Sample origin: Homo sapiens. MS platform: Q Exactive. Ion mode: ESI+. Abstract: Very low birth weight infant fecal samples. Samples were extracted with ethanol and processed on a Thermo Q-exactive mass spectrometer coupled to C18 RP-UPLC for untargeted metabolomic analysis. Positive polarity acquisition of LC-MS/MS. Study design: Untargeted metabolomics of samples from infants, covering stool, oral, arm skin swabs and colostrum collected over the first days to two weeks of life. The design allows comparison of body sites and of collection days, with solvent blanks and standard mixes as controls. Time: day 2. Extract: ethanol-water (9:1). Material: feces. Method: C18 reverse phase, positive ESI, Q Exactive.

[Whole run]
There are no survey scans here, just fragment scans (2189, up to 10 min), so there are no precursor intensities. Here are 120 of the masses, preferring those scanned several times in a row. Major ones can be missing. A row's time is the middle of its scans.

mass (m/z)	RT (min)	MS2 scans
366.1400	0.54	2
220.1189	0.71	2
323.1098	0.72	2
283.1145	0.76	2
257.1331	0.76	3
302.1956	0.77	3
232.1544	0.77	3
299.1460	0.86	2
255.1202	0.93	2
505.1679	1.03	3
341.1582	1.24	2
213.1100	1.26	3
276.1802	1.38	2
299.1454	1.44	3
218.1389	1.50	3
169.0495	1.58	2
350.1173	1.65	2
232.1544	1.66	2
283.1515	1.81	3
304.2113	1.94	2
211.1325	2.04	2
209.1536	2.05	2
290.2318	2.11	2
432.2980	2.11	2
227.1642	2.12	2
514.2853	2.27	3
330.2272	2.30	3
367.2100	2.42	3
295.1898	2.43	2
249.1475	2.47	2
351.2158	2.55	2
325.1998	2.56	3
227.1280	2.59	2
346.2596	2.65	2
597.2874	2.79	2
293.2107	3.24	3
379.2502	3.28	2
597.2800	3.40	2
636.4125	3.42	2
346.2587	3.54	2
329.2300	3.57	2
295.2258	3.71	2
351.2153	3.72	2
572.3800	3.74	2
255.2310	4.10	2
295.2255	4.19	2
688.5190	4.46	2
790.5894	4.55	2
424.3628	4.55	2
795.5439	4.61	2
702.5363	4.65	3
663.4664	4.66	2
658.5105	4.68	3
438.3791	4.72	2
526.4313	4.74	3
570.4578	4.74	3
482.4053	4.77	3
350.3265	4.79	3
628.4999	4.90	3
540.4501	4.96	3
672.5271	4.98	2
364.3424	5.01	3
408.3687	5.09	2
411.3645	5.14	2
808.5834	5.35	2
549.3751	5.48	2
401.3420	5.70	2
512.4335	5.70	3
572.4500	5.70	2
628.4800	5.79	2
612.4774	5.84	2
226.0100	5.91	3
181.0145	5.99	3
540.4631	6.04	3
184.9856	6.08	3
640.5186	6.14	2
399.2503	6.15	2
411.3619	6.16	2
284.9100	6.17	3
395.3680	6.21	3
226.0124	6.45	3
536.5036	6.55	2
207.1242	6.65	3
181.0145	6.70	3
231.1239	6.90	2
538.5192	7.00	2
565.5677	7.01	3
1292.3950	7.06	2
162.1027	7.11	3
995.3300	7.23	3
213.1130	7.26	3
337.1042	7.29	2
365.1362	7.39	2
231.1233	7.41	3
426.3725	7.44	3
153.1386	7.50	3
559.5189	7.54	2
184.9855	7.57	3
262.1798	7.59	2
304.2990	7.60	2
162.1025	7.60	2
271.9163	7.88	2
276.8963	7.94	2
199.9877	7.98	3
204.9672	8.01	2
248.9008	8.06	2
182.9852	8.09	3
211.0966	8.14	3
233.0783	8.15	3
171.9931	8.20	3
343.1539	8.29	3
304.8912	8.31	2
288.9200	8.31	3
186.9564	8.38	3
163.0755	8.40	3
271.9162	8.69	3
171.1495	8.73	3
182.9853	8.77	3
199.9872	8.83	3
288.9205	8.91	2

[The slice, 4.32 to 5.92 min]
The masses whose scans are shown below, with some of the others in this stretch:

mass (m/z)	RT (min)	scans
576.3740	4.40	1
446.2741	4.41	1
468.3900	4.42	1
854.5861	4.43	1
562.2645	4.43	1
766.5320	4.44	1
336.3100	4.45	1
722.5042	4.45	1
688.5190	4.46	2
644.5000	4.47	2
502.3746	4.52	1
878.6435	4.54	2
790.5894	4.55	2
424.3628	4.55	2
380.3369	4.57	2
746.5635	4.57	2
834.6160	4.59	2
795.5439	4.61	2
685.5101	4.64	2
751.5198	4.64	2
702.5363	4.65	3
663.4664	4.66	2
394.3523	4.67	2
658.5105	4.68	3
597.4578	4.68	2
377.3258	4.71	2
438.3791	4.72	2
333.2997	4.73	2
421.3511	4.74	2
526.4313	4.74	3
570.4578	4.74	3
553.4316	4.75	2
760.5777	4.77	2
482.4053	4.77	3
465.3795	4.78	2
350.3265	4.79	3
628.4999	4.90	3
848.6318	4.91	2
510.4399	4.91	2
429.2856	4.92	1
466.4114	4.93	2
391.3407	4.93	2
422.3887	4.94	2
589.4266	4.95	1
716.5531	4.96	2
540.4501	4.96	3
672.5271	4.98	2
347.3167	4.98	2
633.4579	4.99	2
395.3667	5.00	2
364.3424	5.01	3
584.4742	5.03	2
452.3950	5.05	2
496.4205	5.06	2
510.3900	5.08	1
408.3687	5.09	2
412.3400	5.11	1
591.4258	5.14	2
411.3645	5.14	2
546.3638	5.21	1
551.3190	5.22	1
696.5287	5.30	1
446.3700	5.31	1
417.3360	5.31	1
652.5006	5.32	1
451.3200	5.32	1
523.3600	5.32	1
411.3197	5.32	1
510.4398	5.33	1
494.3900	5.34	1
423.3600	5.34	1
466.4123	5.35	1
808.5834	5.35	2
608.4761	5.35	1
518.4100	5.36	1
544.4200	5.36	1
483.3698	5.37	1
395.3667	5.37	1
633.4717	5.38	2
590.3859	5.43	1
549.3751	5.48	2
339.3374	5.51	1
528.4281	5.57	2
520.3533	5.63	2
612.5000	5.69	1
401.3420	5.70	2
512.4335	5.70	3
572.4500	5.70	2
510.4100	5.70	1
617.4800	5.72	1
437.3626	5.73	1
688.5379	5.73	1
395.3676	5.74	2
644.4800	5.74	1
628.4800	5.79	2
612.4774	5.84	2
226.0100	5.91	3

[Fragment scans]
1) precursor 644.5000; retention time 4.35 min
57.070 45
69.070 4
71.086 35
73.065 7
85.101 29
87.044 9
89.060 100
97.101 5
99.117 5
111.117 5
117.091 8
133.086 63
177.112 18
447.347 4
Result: Fragments with one fitting formula: 111.117 C8H15+, 99.117 C7H15+, 97.101 C7H13+, 89.060 C4H9O2+, 87.044 C4H7O2+, 85.101 C6H13+, 71.086 C5H11+, 57.070 C4H9+. Often a marker: 89.060 (polyethylene glycol unit); isomers are possible.

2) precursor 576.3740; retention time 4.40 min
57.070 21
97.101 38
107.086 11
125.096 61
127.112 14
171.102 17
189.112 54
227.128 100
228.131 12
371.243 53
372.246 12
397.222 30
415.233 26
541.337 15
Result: Best ion formula, uncertain: C29H54NO10+.
Annotated peaks: 57.070: C4H9+; 97.101: C7H13+; 107.086: C8H11+; 125.096: C8H13O+; 127.112: C8H15O+; 171.102: C9H15O3+; 189.112: C9H17O4+; 227.128: C12H19O4+; 371.243: C20H35O6+; 415.233: C21H35O8+; 541.337: C29H49O9+ (H2O + NH3 lost)

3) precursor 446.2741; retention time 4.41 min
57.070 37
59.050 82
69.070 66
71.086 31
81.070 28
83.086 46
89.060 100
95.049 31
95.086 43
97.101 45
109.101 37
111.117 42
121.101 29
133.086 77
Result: Best ion formula, uncertain: C22H40NO8+. Estimated probability 0.68.
Annotated peaks: 57.070: C4H9+; 59.050: C3H7O+; 69.070: C5H9+; 71.086: C5H11+; 81.070: C6H9+; 83.086: C6H11+; 89.060: C4H9O2+; 95.049: C6H7O+; 95.086: C7H11+; 97.101: C7H13+; 109.101: C8H13+; 111.117: C8H15+; 133.086: C6H13O3+

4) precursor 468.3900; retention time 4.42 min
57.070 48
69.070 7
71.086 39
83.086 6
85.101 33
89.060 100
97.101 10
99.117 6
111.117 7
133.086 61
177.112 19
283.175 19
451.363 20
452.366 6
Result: [M+NH4]+ of C24H50O7; a weak lead is Hexaethylene glycol monododecyl ether, CCCCCCCCCCCCOCCOCCOCCOCCOCCOCCO or something close to it. Estimated probability 0.57. Class: Organooxygen compounds.
Annotated peaks: 57.070: C4H9+; 69.070: C5H9+; 71.086: C5H11+; 83.086: C6H11+; 85.101: C6H13+; 97.101: C7H13+; 99.117: C7H15+; 111.117: C8H15+; 283.175: C12H27O7+; 451.363: C24H51O7+ (NH3 lost)

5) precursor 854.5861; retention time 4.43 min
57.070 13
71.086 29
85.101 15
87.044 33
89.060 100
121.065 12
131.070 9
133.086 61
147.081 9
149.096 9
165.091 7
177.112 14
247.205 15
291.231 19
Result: [M+NH4]+ of C43H80O15; a weak lead is CCCCCCCCCc1ccc(OCCOCCOCCOCCOCCOCCOCCOCCOCCOCCOCCOCCOCCOCCO)cc1 or something close to it. Estimated probability 0.52. Class: Phenol ethers.
Possible structures for C43H80O15 [M+NH4]+ (probability): CCCCCCCCCc1ccc(OCCOCCOCCOCCOCCOCCOCCOCCOCCOCCOCCOCCOCCOCCO)cc1 (33%); CCC(C)CCC(CC)c1ccc(OCCOCCOCCOCCOCCOCCOCCOCCOCCOCCOCCOCCOCCOCCO)cc1 (6%); CCCCCCC(C)(C)c1ccc(OCCOCCOCCOCCOCCOCCOCCOCCOCCOCCOCCOCCOCCOCCO)cc1 (4%); none of these (57%)
Annotated peaks: 57.070: C4H9+; 71.086: C5H11+; 85.101: C6H13+; 87.044: C4H7O2+; 89.060: C4H9O2+; 121.065: C8H9O+; 131.070: C6H11O3+; 133.086: C6H13O3+; 147.081: C10H11O+; 149.096: C10H13O+; 165.091: C10H13O2+; 177.112: C8H17O4+; 247.205: C17H27O+; 291.231: C19H31O2+

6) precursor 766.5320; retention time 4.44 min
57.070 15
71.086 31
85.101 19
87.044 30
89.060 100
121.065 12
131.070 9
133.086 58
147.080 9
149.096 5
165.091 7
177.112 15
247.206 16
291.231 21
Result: [M+NH4]+ of C39H72O13; a weak lead is CCCCCCCCCc1ccc(OCCOCCOCCOCCOCCOCCOCCOCCOCCOCCOCCOCCO)cc1 or something close to it. Estimated probability 0.52.
Possible structures for C39H72O13 [M+NH4]+ (probability): CCCCCCCCCc1ccc(OCCOCCOCCOCCOCCOCCOCCOCCOCCOCCOCCOCCO)cc1 (33%); CCCCCCC(C)(C)c1ccc(OCCOCCOCCOCCOCCOCCOCCOCCOCCOCCOCCOCCO)cc1 (4%); none of these (63%)
Annotated peaks: 57.070: C4H9+; 71.086: C5H11+; 85.101: C6H13+; 87.044: C4H7O2+; 89.060: C4H9O2+; 121.065: C8H9O+; 131.070: C6H11O3+; 133.086: C6H13O3+; 147.080: C10H11O+; 149.096: C10H13O+; 165.091: C10H13O2+; 177.112: C8H17O4+; 247.206: C17H27O+; 291.231: C19H31O2+

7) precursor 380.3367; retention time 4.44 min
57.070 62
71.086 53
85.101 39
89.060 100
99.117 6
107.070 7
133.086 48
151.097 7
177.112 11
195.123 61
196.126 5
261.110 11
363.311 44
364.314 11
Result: Likely 3,6,9,12-Tetraoxatetracosan-1-ol, CCCCCCCCCCCCOCCOCCOCCOCCO or a close isomer (C20H42O5, [M+NH4]+). Estimated probability 0.79. Class: Organooxygen compounds.
Annotated peaks: 57.070: C4H9+; 71.086: C5H11+; 85.101: C6H13+; 99.117: C7H15+; 107.070: C4H11O3+; 151.097: C6H15O4+; 195.123: C8H19O5+; 363.311: C20H43O5+ (NH3 lost)

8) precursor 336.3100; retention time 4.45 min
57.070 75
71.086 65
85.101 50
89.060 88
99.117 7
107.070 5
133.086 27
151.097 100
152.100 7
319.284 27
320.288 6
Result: Likely Triethylene Glycol Monododecyl Ether, CCCCCCCCCCCCOCCOCCOCCO or a close isomer (C18H38O4, [M+NH4]+). Estimated probability 0.79. Class: Organooxygen compounds.
Annotated peaks: 57.070: C4H9+; 71.086: C5H11+; 85.101: C6H13+; 99.117: C7H15+; 107.070: C4H11O3+; 151.097: C6H15O4+; 319.284: C18H39O4+ (NH3 lost)

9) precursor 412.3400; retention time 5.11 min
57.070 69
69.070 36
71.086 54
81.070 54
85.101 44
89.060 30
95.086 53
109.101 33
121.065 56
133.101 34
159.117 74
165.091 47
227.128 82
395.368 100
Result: Likely formula C24H42O4 ([M+NH4]+, ion C24H46NO4+). Estimated probability 0.92.
Possible structures for C24H42O4 [M+NH4]+ (probability): 2-[2-(2-dodecoxyethoxy)ethoxy]ethoxybenzene, CCCCCCCCCCCCOCCOCCOCCOc1ccccc1 (16%); none of these (84%)
Annotated peaks: 57.070: C4H9+; 69.070: C5H9+; 71.086: C5H11+; 81.070: C6H9+; 85.101: C6H13+; 95.086: C7H11+; 109.101: C8H13+; 121.065: C8H9O+; 133.101: C10H13+; 159.117: C12H15+; 165.091: C10H13O2+; 227.128: C12H19O4+

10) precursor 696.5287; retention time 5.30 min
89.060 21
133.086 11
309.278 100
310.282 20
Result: [M+NH4]+ of C36H70O11; a weak lead is CCCCCCCCC=CCCCCCCCC(=O)OCCOCCOCCOCCOCCOCCOCCOCCOCCO or something close to it. Estimated probability 0.65. Class: Fatty Acyls.
Annotated peaks: 89.060: C4H9O2+; 133.086: C6H13O3+; 309.278: C20H37O2+

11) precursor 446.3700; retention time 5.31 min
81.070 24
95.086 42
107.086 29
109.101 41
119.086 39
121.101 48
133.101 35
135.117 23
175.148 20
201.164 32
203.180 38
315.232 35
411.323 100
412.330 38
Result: Fragments with one fitting formula: 135.117 C10H15+, 133.101 C10H13+, 119.086 C9H11+, 109.101 C8H13+, 107.086 C8H11+, 95.086 C7H11+, 81.070 C6H9+.

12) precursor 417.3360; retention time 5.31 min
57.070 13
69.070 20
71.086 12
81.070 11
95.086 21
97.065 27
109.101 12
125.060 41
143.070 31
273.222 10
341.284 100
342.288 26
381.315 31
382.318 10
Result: Likely formula C27H44O3 ([M+H]+, ion C27H45O3+). Estimated probability 0.76.
Possible structures for C27H44O3 [M+H]+ (probability): Calcitriol, C=C1C(=CC=C2CCCC3(C)C2CCC3C(C)CCCC(C)(C)O)CC(O)CC1O (11%); Paricalcitol, CC(C=CC(C)C(C)(C)O)C1CCC2C(=CC=C3CC(O)CC(O)C3)CCCC21C (5%); C=C1CCC(O)C(O)C1=CC=C1CCCC2(C)C1CCC2C(C)CCCC(C)(C)O (4%); Secalciferol, C=C1CCC(O)CC1=CC=C1CCCC2(C)C1CCC2C(C)CCC(O)C(C)(C)O (3%); none of these (77%)
Annotated peaks: 57.070: C4H9+; 69.070: C5H9+; 71.086: C5H11+; 81.070: C6H9+; 95.086: C7H11+; 97.065: C6H9O+; 109.101: C8H13+; 125.060: C7H9O2+; 143.070: C7H11O3+; 273.222: C19H29O+; 341.284: C24H37O+ (C3H8O2 lost); 381.315: C27H41O+ (2 H2O lost)

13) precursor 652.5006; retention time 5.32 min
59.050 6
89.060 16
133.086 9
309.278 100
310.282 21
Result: [M+NH4]+ of C34H66O10; a weak lead is CCCCCCCCC=CCCCCCCCC(=O)OCCOCCOCCOCCOCCOCCOCCOCCO or something close to it. Estimated probability 0.59. Class: Fatty Acyls.
Annotated peaks: 59.050: C3H7O+; 309.278: C20H37O2+

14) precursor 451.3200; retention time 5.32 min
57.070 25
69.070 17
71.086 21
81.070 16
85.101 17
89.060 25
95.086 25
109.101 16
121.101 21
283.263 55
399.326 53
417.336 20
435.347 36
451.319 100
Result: Fragments with one fitting formula: 109.101 C8H13+, 95.086 C7H11+, 89.060 C4H9O2+, 85.101 C6H13+, 81.070 C6H9+, 71.086 C5H11+, 69.070 C5H9+, 57.070 C4H9+. Often a marker: 89.060 (polyethylene glycol unit); isomers are possible.

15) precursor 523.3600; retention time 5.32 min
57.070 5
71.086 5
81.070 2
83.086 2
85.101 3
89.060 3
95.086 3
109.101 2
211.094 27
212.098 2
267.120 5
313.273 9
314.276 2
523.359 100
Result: Best ion formula, uncertain: C28H52NaO7+.
Annotated peaks: 57.070: C4H9+; 71.086: C5H11+; 81.070: C6H9+; 83.086: C6H11+; 85.101: C6H13+; 95.086: C7H11+; 109.101: C8H13+; 211.094: C9H16NaO4+; 267.120: C12H20NaO5+; 313.273: C19H37O3+; 523.359: precursor

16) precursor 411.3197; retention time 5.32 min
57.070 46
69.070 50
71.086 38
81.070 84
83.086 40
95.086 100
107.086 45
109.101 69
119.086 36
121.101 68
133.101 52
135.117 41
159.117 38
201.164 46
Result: Candidate ion formulas, none certain: C23H43N2O4+ 0.20. Fragments with one fitting formula: 159.117 C12H15+, 135.117 C10H15+, 133.101 C10H13+, 119.086 C9H11+, 109.101 C8H13+, 107.086 C8H11+, 95.086 C7H11+, 83.086 C6H11+, 81.070 C6H9+, 71.086 C5H11+, 69.070 C5H9+, 57.070 C4H9+.

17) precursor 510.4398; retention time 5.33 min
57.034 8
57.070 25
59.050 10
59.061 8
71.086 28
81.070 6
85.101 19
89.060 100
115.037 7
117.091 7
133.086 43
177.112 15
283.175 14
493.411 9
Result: [M+NH4]+ of C27H56O7; a weak lead is CCCCCCCCCCCCCCCOCCOCCOCCOCCOCCOCCO or something close to it. This scan alone may not settle the call. Estimated probability 0.51.
Possible structures for C27H56O7 [M+NH4]+ (probability): CCCCCCCCCCCCCCCOCCOCCOCCOCCOCCOCCO (29%); CCCCCCCCCCCCOCCOCCOCCOCCOCCOCCOC(C)C (4%); none of these (67%)
Annotated peaks: 57.034: C3H5O+; 57.070: C4H9+; 59.050: C3H7O+; 71.086: C5H11+; 81.070: C6H9+; 85.101: C6H13+; 117.091: C6H13O2+; 283.175: C12H27O7+; 493.411: C27H57O7+ (NH3 lost)

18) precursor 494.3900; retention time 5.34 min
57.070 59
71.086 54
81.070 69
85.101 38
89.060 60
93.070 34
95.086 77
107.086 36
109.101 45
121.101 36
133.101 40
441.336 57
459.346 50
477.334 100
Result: Fragments with one fitting formula: 133.101 C10H13+, 109.101 C8H13+, 107.086 C8H11+, 95.086 C7H11+, 93.070 C7H9+, 89.060 C4H9O2+, 85.101 C6H13+, 81.070 C6H9+, 71.086 C5H11+, 57.070 C4H9+. Often a marker: 89.060 (polyethylene glycol unit); isomers are possible.

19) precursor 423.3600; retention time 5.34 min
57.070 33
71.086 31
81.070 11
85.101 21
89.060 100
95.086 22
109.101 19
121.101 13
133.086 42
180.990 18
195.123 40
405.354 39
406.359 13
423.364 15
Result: Best ion formula, uncertain: C30H47O+. Another ion of the same compound would help confirm this. Estimated probability 0.63.
Annotated peaks: 57.070: C4H9+; 71.086: C5H11+; 81.070: C6H9+; 85.101: C6H13+; 95.086: C7H11+; 109.101: C8H13+; 405.354: C30H45+ (H2O lost); 423.364: precursor

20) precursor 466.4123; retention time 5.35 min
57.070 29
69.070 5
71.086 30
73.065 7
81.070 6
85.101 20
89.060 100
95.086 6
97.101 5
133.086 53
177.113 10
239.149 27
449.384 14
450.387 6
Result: [M+NH4]+ of C25H52O6; a weak lead is CCCCCCCCCCCCCCCOCCOCCOCCOCCOCCO or something close to it. Estimated probability 0.54. Class: Organooxygen compounds.
Annotated peaks: 57.070: C4H9+; 69.070: C5H9+; 71.086: C5H11+; 73.065: C4H9O+; 81.070: C6H9+; 85.101: C6H13+; 95.086: C7H11+; 97.101: C7H13+; 239.149: C10H23O6+; 449.384: C25H53O6+ (NH3 lost)

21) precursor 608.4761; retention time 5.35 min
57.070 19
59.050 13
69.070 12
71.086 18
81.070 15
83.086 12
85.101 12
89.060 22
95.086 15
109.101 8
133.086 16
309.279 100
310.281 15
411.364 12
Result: Likely formula C32H62O9 ([M+NH4]+, ion C32H66NO9+). This scan alone may not settle the call. Estimated probability 0.72.
Possible structures for C32H62O9 [M+NH4]+ (probability): CCCCCCCCC=CCCCCCCCC(=O)OCCOCCOCCOCCOCCOCCOCCO (in silico) (12%); none of these (88%)
Annotated peaks: 57.070: C4H9+; 59.050: C3H7O+; 69.070: C5H9+; 71.086: C5H11+; 81.070: C6H9+; 83.086: C6H11+; 85.101: C6H13+; 95.086: C7H11+; 109.101: C8H13+; 309.279: C20H37O2+

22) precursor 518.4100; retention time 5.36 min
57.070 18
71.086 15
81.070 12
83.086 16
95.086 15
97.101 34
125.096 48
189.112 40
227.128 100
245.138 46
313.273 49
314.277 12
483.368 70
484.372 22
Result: Best ion formula, uncertain: C28H56NO7+.
Annotated peaks: 57.070: C4H9+; 71.086: C5H11+; 81.070: C6H9+; 83.086: C6H11+; 95.086: C7H11+; 97.101: C7H13+; 125.096: C8H13O+; 189.112: C9H17O4+; 227.128: C12H19O4+; 245.138: C12H21O5+; 313.273: C19H37O3+; 483.368: C28H51O6+ (H2O + NH3 lost)

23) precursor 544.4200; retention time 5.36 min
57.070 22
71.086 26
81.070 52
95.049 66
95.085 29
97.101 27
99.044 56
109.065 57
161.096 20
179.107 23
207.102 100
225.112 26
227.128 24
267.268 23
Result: Likely formula C30H54O7 ([M+NH4]+, ion C30H58NO7+). Estimated probability 0.81.
Annotated peaks: 57.070: C4H9+; 71.086: C5H11+; 81.070: C6H9+; 95.049: C6H7O+; 95.085: C7H11+; 97.101: C7H13+; 99.044: C5H7O2+; 109.065: C7H9O+; 161.096: C11H13O+; 179.107: C11H15O2+; 207.102: C12H15O3+; 225.112: C12H17O4+; 227.128: C12H19O4+; 267.268: C18H35O+

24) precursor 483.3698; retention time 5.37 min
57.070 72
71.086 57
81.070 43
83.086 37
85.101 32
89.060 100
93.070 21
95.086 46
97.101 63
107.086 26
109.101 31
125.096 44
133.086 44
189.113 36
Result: Candidate ion formulas, none certain: C28H51O6+ 0.52. If right, neutral C28H50O6, [M+H]+. If C28H51O6+: peaks explained: 189.113 C9H17O4+, 125.096 C8H13O+, 109.101 C8H13+, 107.086 C8H11+, 97.101 C7H13+, 95.086 C7H11+, 93.070 C7H9+, 85.101 C6H13+, 83.086 C6H11+, 81.070 C6H9+, 71.086 C5H11+, 57.070 C4H9+.

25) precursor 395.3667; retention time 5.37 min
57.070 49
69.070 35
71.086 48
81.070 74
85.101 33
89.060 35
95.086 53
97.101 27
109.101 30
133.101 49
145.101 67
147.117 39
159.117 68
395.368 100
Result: Likely formula C29H50O2 ([M+H-2H2O]+, ion C29H47+). Estimated probability 0.86. Class: Steroids and steroid derivatives.
Annotated peaks: 57.070: C4H9+; 69.070: C5H9+; 71.086: C5H11+; 81.070: C6H9+; 85.101: C6H13+; 95.086: C7H11+; 97.101: C7H13+; 109.101: C8H13+; 133.101: C10H13+; 145.101: C11H13+; 147.117: C11H15+; 159.117: C12H15+; 395.368: precursor

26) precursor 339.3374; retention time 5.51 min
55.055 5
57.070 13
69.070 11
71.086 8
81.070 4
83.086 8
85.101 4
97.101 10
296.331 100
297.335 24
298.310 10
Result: [M+H]+ of C21H42N2O; a weak lead is [(Z)-icos-11-enyl]urea, CCCCCCCCC=CCCCCCCCCCCNC(N)=O or something close to it. Estimated probability 0.51.
Annotated peaks: 55.055: C4H7+; 57.070: C4H9+; 69.070: C5H9+; 71.086: C5H11+; 81.070: C6H9+; 83.086: C6H11+; 85.101: C6H13+; 97.101: C7H13+; 296.331: C20H42N+ (HNCO lost); 298.310: C19H40NO+ (C2H3N lost)

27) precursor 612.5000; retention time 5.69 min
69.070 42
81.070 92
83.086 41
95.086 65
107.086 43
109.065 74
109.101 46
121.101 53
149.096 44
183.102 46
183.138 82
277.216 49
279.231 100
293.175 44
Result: Candidate ion formulas, none certain: C39H66NO4+ 0.53. If right, neutral C39H62O4, [M+NH4]+. If C39H66NO4+: peaks explained: 293.175 C17H25O4+, 279.231 C18H31O2+, 277.216 C18H29O2+, 183.138 C11H19O2+, 183.102 C10H15O3+, 149.096 C10H13O+, 109.101 C8H13+, 109.065 C7H9O+, 107.086 C8H11+, 95.086 C7H11+, 83.086 C6H11+, 81.070 C6H9+, 69.070 C5H9+.

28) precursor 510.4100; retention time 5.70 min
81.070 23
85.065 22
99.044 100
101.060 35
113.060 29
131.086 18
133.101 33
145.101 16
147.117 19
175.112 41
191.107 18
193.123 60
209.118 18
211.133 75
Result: Fragments with one fitting formula: 147.117 C11H15+, 145.101 C11H13+, 133.101 C10H13+, 131.086 C10H11+, 81.070 C6H9+.

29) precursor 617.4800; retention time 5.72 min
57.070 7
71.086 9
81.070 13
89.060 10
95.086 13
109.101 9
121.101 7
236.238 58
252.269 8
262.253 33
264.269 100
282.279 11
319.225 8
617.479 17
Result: Best ion formula, uncertain: C36H66NaO6+. This scan alone may not settle the call. Some main peaks are unassigned, so the spectrum may be mixed.

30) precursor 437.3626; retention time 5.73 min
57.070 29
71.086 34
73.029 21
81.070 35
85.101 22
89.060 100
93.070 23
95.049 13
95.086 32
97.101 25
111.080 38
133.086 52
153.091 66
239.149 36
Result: Best ion formula, uncertain: C27H49O4+. Estimated probability 0.81.
Annotated peaks: 57.070: C4H9+; 71.086: C5H11+; 73.029: C3H5O2+; 81.070: C6H9+; 85.101: C6H13+; 93.070: C7H9+; 95.049: C6H7O+; 95.086: C7H11+; 97.101: C7H13+; 111.080: C7H11O+; 153.091: C9H13O2+

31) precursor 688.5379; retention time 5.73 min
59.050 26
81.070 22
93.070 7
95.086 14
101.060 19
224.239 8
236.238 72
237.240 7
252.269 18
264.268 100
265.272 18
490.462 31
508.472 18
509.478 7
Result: Likely the lipid HexCer 32:1;O3 (C38H73NO9, [M+H]+). Estimated probability 0.72.
Annotated peaks: 59.050: C3H7O+; 81.070: C6H9+; 93.070: C7H9+; 95.086: C7H11+; 101.060: C5H9O2+; 236.238: C16H30N+; 252.269: C17H34N+; 264.268: C18H34N+; 490.462: C32H60NO2+; 508.472: C32H62NO3+

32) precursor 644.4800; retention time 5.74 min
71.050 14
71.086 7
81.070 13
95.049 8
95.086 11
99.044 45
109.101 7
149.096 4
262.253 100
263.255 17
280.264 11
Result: Fragments with one fitting formula: 109.101 C8H13+, 95.086 C7H11+, 81.070 C6H9+, 71.086 C5H11+, 71.050 C4H7O+.

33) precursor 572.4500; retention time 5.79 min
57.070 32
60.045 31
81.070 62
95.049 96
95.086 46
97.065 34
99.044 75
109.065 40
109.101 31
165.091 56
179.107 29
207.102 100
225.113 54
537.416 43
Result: Best ion formula, uncertain: C32H62NO7+. Estimated probability 0.78.
Annotated peaks: 57.070: C4H9+; 81.070: C6H9+; 95.049: C6H7O+; 95.086: C7H11+; 97.065: C6H9O+; 99.044: C5H7O2+; 109.065: C7H9O+; 109.101: C8H13+; 165.091: C10H13O2+; 179.107: C11H15O2+; 207.102: C12H15O3+; 225.113: C12H17O4+; 537.416: C32H57O6+ (H2O + NH3 lost)

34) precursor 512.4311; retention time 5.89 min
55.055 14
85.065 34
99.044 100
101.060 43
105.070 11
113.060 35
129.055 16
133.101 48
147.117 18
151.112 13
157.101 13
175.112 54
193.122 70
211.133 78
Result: Likely formula C30H54O5 ([M+NH4]+, ion C30H58NO5+). Estimated probability 0.78.
Annotated peaks: 55.055: C4H7+; 85.065: C5H9O+; 99.044: C5H7O2+; 101.060: C5H9O2+; 105.070: C8H9+; 113.060: C6H9O2+; 129.055: C6H9O3+; 133.101: C10H13+; 147.117: C11H15+; 151.112: C10H15O+; 157.101: C12H13+; 175.112: C12H15O+; 193.122: C12H17O2+; 211.133: C12H19O3+

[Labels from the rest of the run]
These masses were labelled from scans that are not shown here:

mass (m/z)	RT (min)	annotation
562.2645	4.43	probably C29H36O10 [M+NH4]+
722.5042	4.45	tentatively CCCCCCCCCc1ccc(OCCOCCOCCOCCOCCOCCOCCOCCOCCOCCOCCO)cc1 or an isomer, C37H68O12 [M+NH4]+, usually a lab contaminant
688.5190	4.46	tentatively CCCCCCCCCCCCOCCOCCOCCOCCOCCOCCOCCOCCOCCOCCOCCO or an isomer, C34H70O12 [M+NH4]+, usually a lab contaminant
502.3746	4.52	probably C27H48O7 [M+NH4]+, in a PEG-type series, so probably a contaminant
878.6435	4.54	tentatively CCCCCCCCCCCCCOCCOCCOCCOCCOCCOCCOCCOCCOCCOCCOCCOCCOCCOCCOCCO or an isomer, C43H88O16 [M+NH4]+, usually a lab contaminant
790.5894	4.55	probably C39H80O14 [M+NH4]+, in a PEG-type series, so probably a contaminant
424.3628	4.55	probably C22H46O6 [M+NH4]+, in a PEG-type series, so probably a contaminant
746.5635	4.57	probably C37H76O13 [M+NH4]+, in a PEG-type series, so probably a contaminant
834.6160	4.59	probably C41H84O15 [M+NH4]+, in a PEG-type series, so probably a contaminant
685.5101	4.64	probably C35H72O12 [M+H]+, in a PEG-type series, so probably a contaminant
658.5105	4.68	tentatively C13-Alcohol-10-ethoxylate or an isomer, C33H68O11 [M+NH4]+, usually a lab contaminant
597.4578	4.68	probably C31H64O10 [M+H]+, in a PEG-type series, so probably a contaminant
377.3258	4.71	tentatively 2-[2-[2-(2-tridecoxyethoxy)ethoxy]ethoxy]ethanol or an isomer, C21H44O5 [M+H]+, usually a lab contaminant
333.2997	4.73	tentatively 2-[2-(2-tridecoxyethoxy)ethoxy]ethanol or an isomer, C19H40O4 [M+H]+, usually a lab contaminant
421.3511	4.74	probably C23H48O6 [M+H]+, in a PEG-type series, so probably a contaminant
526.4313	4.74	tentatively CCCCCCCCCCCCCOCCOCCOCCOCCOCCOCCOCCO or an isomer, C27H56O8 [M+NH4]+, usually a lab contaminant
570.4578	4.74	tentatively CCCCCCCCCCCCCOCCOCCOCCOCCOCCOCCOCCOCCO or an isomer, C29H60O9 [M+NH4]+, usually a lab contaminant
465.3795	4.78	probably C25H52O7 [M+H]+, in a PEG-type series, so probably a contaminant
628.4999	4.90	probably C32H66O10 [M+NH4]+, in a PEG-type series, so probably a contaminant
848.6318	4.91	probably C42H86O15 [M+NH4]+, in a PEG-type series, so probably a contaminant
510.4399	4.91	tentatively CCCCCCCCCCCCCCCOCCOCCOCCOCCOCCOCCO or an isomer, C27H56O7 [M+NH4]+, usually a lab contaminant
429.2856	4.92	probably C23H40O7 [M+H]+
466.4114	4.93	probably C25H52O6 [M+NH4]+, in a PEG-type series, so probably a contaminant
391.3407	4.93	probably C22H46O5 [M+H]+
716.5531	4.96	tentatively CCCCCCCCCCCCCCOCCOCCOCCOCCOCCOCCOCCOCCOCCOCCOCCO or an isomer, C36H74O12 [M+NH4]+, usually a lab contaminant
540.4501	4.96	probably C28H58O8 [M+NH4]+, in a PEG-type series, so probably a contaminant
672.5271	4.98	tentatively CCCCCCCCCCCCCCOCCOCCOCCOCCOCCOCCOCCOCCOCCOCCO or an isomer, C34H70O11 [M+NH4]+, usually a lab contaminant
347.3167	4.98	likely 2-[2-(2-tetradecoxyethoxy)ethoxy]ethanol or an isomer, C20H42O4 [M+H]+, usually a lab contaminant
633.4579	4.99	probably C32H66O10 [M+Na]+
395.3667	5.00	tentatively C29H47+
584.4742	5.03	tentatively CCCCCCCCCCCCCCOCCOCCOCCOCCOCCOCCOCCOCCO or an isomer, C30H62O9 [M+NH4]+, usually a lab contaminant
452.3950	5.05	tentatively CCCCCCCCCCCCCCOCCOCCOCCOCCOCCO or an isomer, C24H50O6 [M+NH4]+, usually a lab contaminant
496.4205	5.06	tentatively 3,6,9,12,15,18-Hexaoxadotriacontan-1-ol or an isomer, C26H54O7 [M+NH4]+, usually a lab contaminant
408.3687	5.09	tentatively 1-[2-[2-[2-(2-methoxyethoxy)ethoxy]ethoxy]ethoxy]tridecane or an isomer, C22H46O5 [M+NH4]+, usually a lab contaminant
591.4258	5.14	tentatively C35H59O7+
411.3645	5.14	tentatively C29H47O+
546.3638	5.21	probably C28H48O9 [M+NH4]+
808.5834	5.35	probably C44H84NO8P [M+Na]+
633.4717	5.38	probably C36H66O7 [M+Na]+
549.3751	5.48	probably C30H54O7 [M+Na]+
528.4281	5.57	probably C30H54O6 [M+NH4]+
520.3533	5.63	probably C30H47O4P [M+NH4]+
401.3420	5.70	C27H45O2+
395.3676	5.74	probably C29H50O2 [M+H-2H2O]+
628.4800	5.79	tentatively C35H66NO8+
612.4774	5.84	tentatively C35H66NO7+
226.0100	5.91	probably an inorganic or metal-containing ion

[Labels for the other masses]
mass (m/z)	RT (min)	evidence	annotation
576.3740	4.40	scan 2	tentatively C29H54NO10+
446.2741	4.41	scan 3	tentatively C22H40NO8+
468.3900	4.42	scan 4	tentatively Hexaethylene glycol monododecyl ether or an isomer, C24H50O7 [M+NH4]+, usually a lab contaminant
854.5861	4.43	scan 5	tentatively CCCCCCCCCc1ccc(OCCOCCOCCOCCOCCOCCOCCOCCOCCOCCOCCOCCOCCOCCO)cc1 or an isomer, C43H80O15 [M+NH4]+, usually a lab contaminant
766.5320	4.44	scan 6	tentatively CCCCCCCCCc1ccc(OCCOCCOCCOCCOCCOCCOCCOCCOCCOCCOCCOCCO)cc1 or an isomer, C39H72O13 [M+NH4]+, usually a lab contaminant
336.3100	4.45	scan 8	likely Triethylene Glycol Monododecyl Ether or an isomer, C18H38O4 [M+NH4]+, usually a lab contaminant
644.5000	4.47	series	probably a PEG-type polymer or detergent, in a series 44.026 Da apart in neutral mass
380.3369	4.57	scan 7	likely 3,6,9,12-Tetraoxatetracosan-1-ol or an isomer, C20H42O5 [M+NH4]+, usually a lab contaminant
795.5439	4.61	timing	probably [M+Na]+ of the molecule that gives 790.5894 (C39H80O14), in a PEG-type series, so probably a contaminant
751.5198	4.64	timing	probably [M+Na]+ of the molecule that gives 746.5635 (C37H76O13), in a PEG-type series, so probably a contaminant
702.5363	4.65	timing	probably [M+NH4]+ of the molecule that gives 685.5101 (C35H72O12), in a PEG-type series, so probably a contaminant
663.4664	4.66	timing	probably [M+Na]+ of the molecule that gives 658.5105 (tentatively C13-Alcohol-10-ethoxylate or an isomer), usually a lab contaminant
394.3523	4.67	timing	probably [M+NH4]+ of the molecule that gives 377.3258 (C21H44O5), usually a lab contaminant
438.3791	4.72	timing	probably [M+NH4]+ of the molecule that gives 421.3511 (C23H48O6), in a PEG-type series, so probably a contaminant
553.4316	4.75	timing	probably [M+H]+ of the molecule that gives 570.4578 (tentatively CCCCCCCCCCCCCOCCOCCOCCOCCOCCOCCOCCOCCO or an isomer), usually a lab contaminant
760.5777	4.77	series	probably a PEG-type polymer or detergent, in a series 44.026 Da apart in neutral mass
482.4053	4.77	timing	probably [M+NH4]+ of the molecule that gives 465.3795 (C25H52O7), in a PEG-type series, so probably a contaminant
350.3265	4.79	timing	probably [M+NH4]+ of the molecule that gives 333.2997 (tentatively 2-[2-(2-tridecoxyethoxy)ethoxy]ethanol or an isomer), usually a lab contaminant
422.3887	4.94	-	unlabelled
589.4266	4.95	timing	probably [M+Na]+ of the molecule that gives 584.4742 (tentatively CCCCCCCCCCCCCCOCCOCCOCCOCCOCCOCCOCCOCCO or an isomer), usually a lab contaminant
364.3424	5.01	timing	probably [M+NH4]+ of the molecule that gives 347.3167 (likely 2-[2-(2-tetradecoxyethoxy)ethoxy]ethanol or an isomer), usually a lab contaminant
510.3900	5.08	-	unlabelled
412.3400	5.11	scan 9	probably C24H42O4 [M+NH4]+
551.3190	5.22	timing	probably [M+Na]+ of the molecule that gives 546.3638 (C28H48O9)
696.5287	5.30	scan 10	tentatively CCCCCCCCC=CCCCCCCCC(=O)OCCOCCOCCOCCOCCOCCOCCOCCOCCO or an isomer, C36H70O11 [M+NH4]+, usually a lab contaminant
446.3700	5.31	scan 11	unlabelled
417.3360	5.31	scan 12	probably C27H44O3 [M+H]+
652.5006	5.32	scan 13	tentatively CCCCCCCCC=CCCCCCCCC(=O)OCCOCCOCCOCCOCCOCCOCCOCCO or an isomer, C34H66O10 [M+NH4]+, usually a lab contaminant
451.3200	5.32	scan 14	unlabelled
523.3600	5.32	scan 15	tentatively C28H52NaO7+
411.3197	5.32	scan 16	unlabelled
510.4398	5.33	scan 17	tentatively CCCCCCCCCCCCCCCOCCOCCOCCOCCOCCOCCO or an isomer, C27H56O7 [M+NH4]+, usually a lab contaminant
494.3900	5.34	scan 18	unlabelled
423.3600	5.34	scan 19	tentatively C30H47O+
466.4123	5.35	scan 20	tentatively CCCCCCCCCCCCCCCOCCOCCOCCOCCOCCO or an isomer, C25H52O6 [M+NH4]+, usually a lab contaminant
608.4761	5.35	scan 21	probably C32H62O9 [M+NH4]+
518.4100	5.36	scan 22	tentatively C28H56NO7+
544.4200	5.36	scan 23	probably C30H54O7 [M+NH4]+
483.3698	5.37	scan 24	unlabelled
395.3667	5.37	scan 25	probably C29H50O2 [M+H-2H2O]+
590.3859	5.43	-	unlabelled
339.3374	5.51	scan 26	tentatively [(Z)-icos-11-enyl]urea or an isomer, C21H42N2O [M+H]+
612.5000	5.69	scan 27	unlabelled
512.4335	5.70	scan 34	probably C30H54O5 [M+NH4]+
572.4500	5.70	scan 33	tentatively C32H62NO7+
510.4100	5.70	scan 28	unlabelled
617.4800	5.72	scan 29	tentatively C36H66NaO6+ (the spectrum may be mixed)
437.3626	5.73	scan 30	tentatively C27H49O4+
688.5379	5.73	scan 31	likely HexCer 32:1;O3, C38H73NO9 [M+H]+
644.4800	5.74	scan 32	unlabelled

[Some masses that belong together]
- At 4.55 min, 2 masses probably come from one molecule, C39H80O14, in a PEG-type series, so probably a contaminant: 790.5894 [M+NH4]+ and 795.5439 [M+Na]+.
- At 4.57 min, 2 masses probably come from one molecule, C37H76O13, in a PEG-type series, so probably a contaminant: 746.5635 [M+NH4]+ and 751.5198 [M+Na]+.
- At 4.64 min, 2 masses probably come from one molecule, C35H72O12, in a PEG-type series, so probably a contaminant: 685.5101 [M+H]+ and 702.5363 [M+NH4]+.
- At 4.68 min, 2 masses probably come from one molecule, tentatively C13-Alcohol-10-ethoxylate or an isomer (C33H68O11), usually a lab contaminant: 658.5105 [M+NH4]+ and 663.4664 [M+Na]+.
- At 4.71 min, 2 masses probably come from one molecule, tentatively 2-[2-[2-(2-tridecoxyethoxy)ethoxy]ethoxy]ethanol or an isomer (C21H44O5), usually a lab contaminant: 377.3258 [M+H]+ and 394.3523 [M+NH4]+.
- At 4.73 min, 2 masses probably come from one molecule, tentatively 2-[2-(2-tridecoxyethoxy)ethoxy]ethanol or an isomer (C19H40O4), usually a lab contaminant: 333.2997 [M+H]+ and 350.3265 [M+NH4]+.
- At 4.74 min, 2 masses probably come from one molecule, C23H48O6, in a PEG-type series, so probably a contaminant: 421.3511 [M+H]+ and 438.3791 [M+NH4]+.
- At 4.74 min, 2 masses probably come from one molecule, tentatively CCCCCCCCCCCCCOCCOCCOCCOCCOCCOCCOCCOCCO or an isomer (C29H60O9), usually a lab contaminant: 570.4578 [M+NH4]+ and 553.4316 [M+H]+.
- At 4.78 min, 2 masses probably come from one molecule, C25H52O7, in a PEG-type series, so probably a contaminant: 465.3795 [M+H]+ and 482.4053 [M+NH4]+.
- At 4.98 min, 2 masses probably come from one molecule, likely 2-[2-(2-tetradecoxyethoxy)ethoxy]ethanol or an isomer (C20H42O4), usually a lab contaminant: 347.3167 [M+H]+ and 364.3424 [M+NH4]+.
- At 5.03 min, 2 masses probably come from one molecule, tentatively CCCCCCCCCCCCCCOCCOCCOCCOCCOCCOCCOCCOCCO or an isomer (C30H62O9), usually a lab contaminant: 584.4742 [M+NH4]+ and 589.4266 [M+Na]+.
- At 5.21 min, 2 masses probably come from one molecule, C28H48O9: 546.3638 [M+NH4]+ and 551.3190 [M+Na]+.